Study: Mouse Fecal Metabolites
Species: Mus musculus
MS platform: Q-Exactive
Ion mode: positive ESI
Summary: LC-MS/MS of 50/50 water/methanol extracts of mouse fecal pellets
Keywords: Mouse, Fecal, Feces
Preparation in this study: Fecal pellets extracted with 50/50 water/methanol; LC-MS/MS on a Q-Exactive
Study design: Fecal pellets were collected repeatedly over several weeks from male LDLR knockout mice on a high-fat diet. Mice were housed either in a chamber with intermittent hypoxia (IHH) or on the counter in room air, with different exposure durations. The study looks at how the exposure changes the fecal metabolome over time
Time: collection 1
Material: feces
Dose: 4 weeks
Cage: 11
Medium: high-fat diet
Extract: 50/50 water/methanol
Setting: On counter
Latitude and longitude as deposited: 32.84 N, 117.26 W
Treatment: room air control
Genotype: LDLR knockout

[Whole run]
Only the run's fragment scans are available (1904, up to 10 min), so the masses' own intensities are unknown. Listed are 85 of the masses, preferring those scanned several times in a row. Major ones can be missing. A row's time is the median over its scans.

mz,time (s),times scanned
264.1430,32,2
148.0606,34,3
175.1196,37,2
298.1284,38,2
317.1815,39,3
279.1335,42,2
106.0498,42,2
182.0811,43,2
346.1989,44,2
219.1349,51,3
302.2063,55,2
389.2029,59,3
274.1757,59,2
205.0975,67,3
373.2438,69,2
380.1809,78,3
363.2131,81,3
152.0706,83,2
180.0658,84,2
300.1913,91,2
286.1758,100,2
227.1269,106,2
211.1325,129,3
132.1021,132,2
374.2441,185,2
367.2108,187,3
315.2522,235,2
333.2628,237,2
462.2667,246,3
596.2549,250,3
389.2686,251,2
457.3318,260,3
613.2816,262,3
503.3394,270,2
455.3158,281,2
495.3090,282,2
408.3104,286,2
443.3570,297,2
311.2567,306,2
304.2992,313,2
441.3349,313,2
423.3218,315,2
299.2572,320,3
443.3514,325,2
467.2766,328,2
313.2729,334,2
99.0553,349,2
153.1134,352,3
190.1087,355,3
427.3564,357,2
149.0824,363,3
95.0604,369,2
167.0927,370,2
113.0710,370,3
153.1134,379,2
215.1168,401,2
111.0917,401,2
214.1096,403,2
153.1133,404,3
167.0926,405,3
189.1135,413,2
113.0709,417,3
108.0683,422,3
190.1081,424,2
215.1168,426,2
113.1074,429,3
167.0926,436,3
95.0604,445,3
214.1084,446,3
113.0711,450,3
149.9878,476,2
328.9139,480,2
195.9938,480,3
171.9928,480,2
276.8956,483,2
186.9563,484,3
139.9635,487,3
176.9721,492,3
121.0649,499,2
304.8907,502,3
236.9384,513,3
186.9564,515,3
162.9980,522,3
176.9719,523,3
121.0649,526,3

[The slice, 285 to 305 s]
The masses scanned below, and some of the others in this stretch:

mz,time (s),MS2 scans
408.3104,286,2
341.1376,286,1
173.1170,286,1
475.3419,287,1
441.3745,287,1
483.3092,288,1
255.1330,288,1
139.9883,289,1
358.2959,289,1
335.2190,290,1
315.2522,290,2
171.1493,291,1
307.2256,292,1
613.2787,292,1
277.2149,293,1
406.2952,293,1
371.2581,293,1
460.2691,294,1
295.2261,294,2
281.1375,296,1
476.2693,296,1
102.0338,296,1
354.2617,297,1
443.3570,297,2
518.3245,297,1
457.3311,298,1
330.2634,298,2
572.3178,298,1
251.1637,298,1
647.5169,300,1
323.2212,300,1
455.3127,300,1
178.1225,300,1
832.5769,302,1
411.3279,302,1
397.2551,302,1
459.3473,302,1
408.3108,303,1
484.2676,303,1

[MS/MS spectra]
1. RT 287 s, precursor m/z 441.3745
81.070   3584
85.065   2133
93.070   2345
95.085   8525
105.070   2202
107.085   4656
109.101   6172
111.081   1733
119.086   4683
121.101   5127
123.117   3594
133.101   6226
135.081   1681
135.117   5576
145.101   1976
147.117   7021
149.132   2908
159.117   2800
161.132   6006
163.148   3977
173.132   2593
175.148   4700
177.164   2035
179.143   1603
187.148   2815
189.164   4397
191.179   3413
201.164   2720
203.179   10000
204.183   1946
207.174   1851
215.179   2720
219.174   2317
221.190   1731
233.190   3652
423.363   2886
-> Soyaspongenol C, C30H48O2, [M+H]+, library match (level 2). SMILES CC1(C)C=CC2(C)CCC3(C)C(=CCC4C5(C)CCC(O)C(C)(CO)C5CCC43C)C2C1 The spectrum does not separate it from 22-Hydoxy-2-hopen-1-one (CC(C)(O)C1CCC2(C)C1CCC1(C)C2CCC2C3(C)C(=O)C=CC(C)(C)C3CCC21C). Compound class: Lipids and lipid-like molecules / Prenol lipids.

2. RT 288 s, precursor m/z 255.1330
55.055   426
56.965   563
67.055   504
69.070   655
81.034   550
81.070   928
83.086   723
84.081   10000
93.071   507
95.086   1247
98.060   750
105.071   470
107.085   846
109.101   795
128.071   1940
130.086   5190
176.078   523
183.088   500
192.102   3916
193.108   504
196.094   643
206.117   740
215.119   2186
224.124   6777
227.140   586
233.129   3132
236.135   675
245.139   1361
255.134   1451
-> Composition C12H19N2O4+; not identified further. (p = 0.92). Likely class: Carboxylic acids and derivatives. A better scan would help confirm this.
Structure candidates for C12H18N2O4 [M+H]+, most likely first:
  Furosine, NC(CCCCNCC(=O)c1ccco1)C(=O)O: 0.29
  Pyridosine, Cc1cc(=O)c(O)cn1CCCCC(N)C(=O)O: 0.11
  none of these: 0.60

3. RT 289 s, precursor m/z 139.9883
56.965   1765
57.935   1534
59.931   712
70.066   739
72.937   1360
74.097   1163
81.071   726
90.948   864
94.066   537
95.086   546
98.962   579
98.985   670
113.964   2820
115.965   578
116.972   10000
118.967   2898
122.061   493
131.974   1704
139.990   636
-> Likely inorganic or metal-containing ion. (p = 0.80)

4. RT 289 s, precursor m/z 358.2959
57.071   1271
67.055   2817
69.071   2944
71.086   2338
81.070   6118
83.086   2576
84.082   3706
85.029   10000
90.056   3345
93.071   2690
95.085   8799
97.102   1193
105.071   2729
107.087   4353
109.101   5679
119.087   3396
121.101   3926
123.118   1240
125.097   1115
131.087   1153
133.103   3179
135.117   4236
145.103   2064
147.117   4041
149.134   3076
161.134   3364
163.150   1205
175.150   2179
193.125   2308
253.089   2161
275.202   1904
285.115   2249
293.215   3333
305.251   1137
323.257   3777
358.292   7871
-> Precursor loses H2O + NH3 to 323.257. Tentative composition C20H40NO4+. (p = 0.63)

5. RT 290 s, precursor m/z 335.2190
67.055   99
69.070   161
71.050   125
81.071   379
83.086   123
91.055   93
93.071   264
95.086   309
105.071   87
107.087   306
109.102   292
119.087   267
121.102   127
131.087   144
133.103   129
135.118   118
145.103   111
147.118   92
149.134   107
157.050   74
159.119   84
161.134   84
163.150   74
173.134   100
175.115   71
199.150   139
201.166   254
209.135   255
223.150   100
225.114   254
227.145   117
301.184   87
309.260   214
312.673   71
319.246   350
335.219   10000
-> Tentative composition C18H32NaO4+. (p = 0.76)

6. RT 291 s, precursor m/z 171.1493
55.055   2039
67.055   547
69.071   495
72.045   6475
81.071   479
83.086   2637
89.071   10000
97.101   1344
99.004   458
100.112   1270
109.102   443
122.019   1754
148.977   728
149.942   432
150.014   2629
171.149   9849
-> Assigned ions: 89.071 C3H9N2O+, 83.086 C6H11+, 72.045 C3H6NO+, 55.055 C4H7+. [M+H]+ of C9H18N2O; best candidate, uncertain: 3-Cyclohexyl-1,1-dimethylurea, CN(C)C(=O)NC1CCCCC1. (p = 0.61).
Structure candidates for C9H18N2O [M+H]+, most likely first:
  3-Cyclohexyl-1,1-dimethylurea, CN(C)C(=O)NC1CCCCC1: 0.61
  none of these: 0.39

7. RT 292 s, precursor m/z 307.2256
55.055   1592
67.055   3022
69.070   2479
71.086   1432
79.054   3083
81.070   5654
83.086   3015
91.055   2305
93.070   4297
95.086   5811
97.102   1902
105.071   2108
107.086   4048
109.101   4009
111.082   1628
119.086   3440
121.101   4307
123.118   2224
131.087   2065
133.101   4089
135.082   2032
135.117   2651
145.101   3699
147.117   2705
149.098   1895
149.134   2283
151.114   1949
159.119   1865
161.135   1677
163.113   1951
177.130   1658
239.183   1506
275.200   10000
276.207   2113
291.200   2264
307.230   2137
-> Composition C19H31O3+; not identified further. (p = 1.00).
Structure candidates for C19H30O3 [M+H]+, most likely first:
  CCC=CCC1C(=O)C=CC1CCCCCCCC(=O)OC: 0.10
  none of these: 0.90

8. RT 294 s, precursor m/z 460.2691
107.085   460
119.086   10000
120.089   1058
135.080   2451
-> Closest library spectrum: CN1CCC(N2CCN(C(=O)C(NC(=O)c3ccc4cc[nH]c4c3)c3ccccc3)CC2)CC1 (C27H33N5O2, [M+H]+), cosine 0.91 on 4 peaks; too weak to name it.

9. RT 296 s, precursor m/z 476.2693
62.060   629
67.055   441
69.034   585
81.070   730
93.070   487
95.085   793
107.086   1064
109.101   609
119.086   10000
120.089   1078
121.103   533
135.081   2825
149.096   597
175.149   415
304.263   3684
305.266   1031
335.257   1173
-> Small ions: 121.103 C9H13+, 62.060 C2H8NO+.

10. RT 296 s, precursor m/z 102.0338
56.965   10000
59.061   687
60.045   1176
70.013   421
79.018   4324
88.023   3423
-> Unassigned.

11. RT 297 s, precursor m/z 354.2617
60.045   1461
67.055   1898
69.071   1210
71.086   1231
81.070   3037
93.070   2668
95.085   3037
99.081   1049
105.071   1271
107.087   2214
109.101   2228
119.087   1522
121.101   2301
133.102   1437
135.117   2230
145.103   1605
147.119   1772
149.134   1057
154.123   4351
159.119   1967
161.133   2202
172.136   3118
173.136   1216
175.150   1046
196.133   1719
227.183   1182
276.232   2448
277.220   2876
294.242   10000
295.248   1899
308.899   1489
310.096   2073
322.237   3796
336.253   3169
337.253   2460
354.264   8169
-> Precursor loses H2O to 336.253, CH4O to 322.237, C2H4O2 to 294.242. Tentative composition C20H36NO4+. (p = 0.89)

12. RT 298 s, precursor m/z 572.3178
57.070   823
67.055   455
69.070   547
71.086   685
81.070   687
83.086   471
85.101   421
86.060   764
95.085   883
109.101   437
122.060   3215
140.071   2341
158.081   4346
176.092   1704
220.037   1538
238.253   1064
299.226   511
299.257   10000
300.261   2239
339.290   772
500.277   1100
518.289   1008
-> Precursor loses 3 H2O to 518.289. Small ions: 86.060 C4H8NO+, 81.070 C6H9+, 71.086 C5H11+, 69.070 C5H9+, 57.070 C4H9+. Tentative formulas, best first: C25H51NO11P+, score 0.08.

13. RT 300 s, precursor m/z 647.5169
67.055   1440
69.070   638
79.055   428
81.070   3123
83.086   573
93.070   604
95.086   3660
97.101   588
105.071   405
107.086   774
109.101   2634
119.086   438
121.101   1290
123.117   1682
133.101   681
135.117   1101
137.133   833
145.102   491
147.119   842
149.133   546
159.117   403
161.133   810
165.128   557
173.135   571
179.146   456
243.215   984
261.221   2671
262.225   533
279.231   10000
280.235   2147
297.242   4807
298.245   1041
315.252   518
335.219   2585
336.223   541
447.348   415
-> Small ions: 135.117 C10H15+, 121.101 C9H13+, 97.101 C7H13+, 69.070 C5H9+, 67.055 C5H7+.

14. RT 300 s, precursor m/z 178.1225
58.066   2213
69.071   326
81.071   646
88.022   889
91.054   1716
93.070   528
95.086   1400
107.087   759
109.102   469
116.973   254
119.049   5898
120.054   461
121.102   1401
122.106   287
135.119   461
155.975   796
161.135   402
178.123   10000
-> Precursor loses C3H9N to 119.049. Fragments: 119.049 C8H7O+, 91.054 C7H7+, 58.066 C3H8N+. Likely formula C11H16NO ([M]+, ion C11H16NO+). (p = 0.84).
Structure candidates for C11H16NO [M]+, most likely first:
  (2-formylphenyl)methyl-trimethylazanium, C[N+](C)(C)Cc1ccccc1C=O: 0.35
  trimethyl(phenacyl)azanium, C[N+](C)(C)CC(=O)c1ccccc1: 0.14
  (3-formylphenyl)methyl-trimethylazanium, C[N+](C)(C)Cc1cccc(C=O)c1: 0.12
  (4-formylphenyl)methyl-trimethylazanium, C[N+](C)(C)Cc1ccc(C=O)cc1: 0.10
  none of these: 0.29

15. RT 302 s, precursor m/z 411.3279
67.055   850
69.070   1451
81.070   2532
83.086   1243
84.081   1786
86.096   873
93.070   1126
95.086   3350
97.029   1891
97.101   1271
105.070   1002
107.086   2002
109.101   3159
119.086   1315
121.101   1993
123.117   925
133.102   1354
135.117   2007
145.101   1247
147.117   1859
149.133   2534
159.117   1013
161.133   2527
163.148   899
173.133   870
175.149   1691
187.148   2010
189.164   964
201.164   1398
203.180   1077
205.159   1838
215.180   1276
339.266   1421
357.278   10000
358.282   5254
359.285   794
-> Small ions: 147.117 C11H15+, 133.102 C10H13+, 121.101 C9H13+, 84.081 C5H10N+, 69.070 C5H9+. Possible markers: 84.081 (lysine or pipecolate immonium).

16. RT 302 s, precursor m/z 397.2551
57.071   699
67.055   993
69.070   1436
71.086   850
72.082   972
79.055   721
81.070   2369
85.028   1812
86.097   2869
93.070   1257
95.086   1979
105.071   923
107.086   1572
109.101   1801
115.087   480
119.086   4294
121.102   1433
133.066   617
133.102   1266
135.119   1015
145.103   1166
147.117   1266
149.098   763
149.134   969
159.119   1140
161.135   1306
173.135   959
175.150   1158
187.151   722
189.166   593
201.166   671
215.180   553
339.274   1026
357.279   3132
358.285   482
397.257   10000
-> Small ions: 121.102 C9H13+, 119.086 C9H11+, 107.086 C8H11+, 86.097 C5H12N+, 69.070 C5H9+. Possible markers: 86.097 (leucine or isoleucine immonium).

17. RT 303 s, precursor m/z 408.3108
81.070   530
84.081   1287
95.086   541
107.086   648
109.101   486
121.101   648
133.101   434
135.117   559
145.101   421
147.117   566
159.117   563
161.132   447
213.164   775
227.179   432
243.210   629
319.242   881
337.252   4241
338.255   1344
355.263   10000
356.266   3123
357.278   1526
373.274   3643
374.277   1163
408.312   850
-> Precursor loses H2O + NH3 to 373.274. Tentatively 7alpha-hydroxy-3-oxo-5beta-cholan-24-oate, CC(CCC(=O)O)C1CCC2C3C(O)CC4CC(=O)CCC4(C)C3CCC12C or a related isomer (C24H38O4, [M+NH4]+). (p = 0.69). Likely class: Steroids and steroid derivatives.
Structure candidates for C24H38O4 [M+NH4]+, most likely first:
  7alpha-hydroxy-3-oxo-5beta-cholan-24-oate, CC(CCC(=O)O)C1CCC2C3C(O)CC4CC(=O)CCC4(C)C3CCC12C: 0.42
  12alpha-hydroxy-3-oxo-5beta-cholan-24-oate, CC(CCC(=O)O)C1CCC2C3CCC4CC(=O)CCC4(C)C3CC(O)C12C: 0.24
  3beta-Hydroxy-11-oxo-5beta-cholan-24-oic Acid, CC(CCC(=O)O)C1CCC2C3CCC4CC(O)CCC4(C)C3C(=O)CC12C: 0.06
  CC(CCC(=O)O)C1CCC2C3CC(=O)C4CC(O)CCC4(C)C3CCC12C: 0.05
  none of these: 0.23

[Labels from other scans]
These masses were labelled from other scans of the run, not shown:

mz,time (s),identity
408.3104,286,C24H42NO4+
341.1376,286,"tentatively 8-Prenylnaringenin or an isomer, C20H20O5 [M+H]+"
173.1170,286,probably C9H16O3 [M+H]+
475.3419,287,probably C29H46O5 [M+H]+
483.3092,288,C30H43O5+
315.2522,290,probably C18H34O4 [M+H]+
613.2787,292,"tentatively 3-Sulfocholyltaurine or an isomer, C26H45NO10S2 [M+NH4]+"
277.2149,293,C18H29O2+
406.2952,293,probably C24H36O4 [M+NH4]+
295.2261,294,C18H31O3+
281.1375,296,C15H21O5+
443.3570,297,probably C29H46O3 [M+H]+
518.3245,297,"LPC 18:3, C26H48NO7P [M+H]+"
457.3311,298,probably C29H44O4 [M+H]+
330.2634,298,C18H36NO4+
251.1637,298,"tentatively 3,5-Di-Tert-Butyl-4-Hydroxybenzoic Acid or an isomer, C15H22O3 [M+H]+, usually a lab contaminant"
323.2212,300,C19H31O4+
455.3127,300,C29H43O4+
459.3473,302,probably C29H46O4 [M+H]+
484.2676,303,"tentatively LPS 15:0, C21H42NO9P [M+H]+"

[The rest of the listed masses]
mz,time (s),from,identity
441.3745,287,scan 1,"putatively Soyaspongenol C or an isomer, C30H48O2 [M+H]+"
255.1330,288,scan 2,probably C12H19N2O4+
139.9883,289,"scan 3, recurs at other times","probably an inorganic or metal-containing ion (perhaps background, or a peak's tail)"
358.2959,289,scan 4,tentatively C20H40NO4+
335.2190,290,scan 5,tentatively C18H32NaO4+
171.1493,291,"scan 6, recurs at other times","tentatively 3-Cyclohexyl-1,1-dimethylurea, C9H18N2O [M+H]+ (perhaps background, or a peak's tail)"
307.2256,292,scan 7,C19H31O3+
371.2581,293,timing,probably [M+H-H2O]+ of the molecule that gives 406.2952 (C24H36O4)
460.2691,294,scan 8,unlabelled
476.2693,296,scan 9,unlabelled
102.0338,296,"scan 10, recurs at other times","unlabelled (perhaps background, or a peak's tail)"
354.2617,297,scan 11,tentatively C20H36NO4+
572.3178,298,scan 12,unlabelled
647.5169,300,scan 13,unlabelled
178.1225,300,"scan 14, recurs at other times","probably C11H16NO [M]+ (perhaps background, or a peak's tail)"
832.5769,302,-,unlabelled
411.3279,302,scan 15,unlabelled
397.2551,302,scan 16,unlabelled
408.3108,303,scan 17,"tentatively 7alpha-hydroxy-3-oxo-5beta-cholan-24-oate or an isomer, C24H38O4 [M+NH4]+"

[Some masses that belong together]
- At 293 s, 2 masses probably come from one molecule, C24H36O4: 406.2952 [M+NH4]+ and 371.2581 [M+H-H2O]+.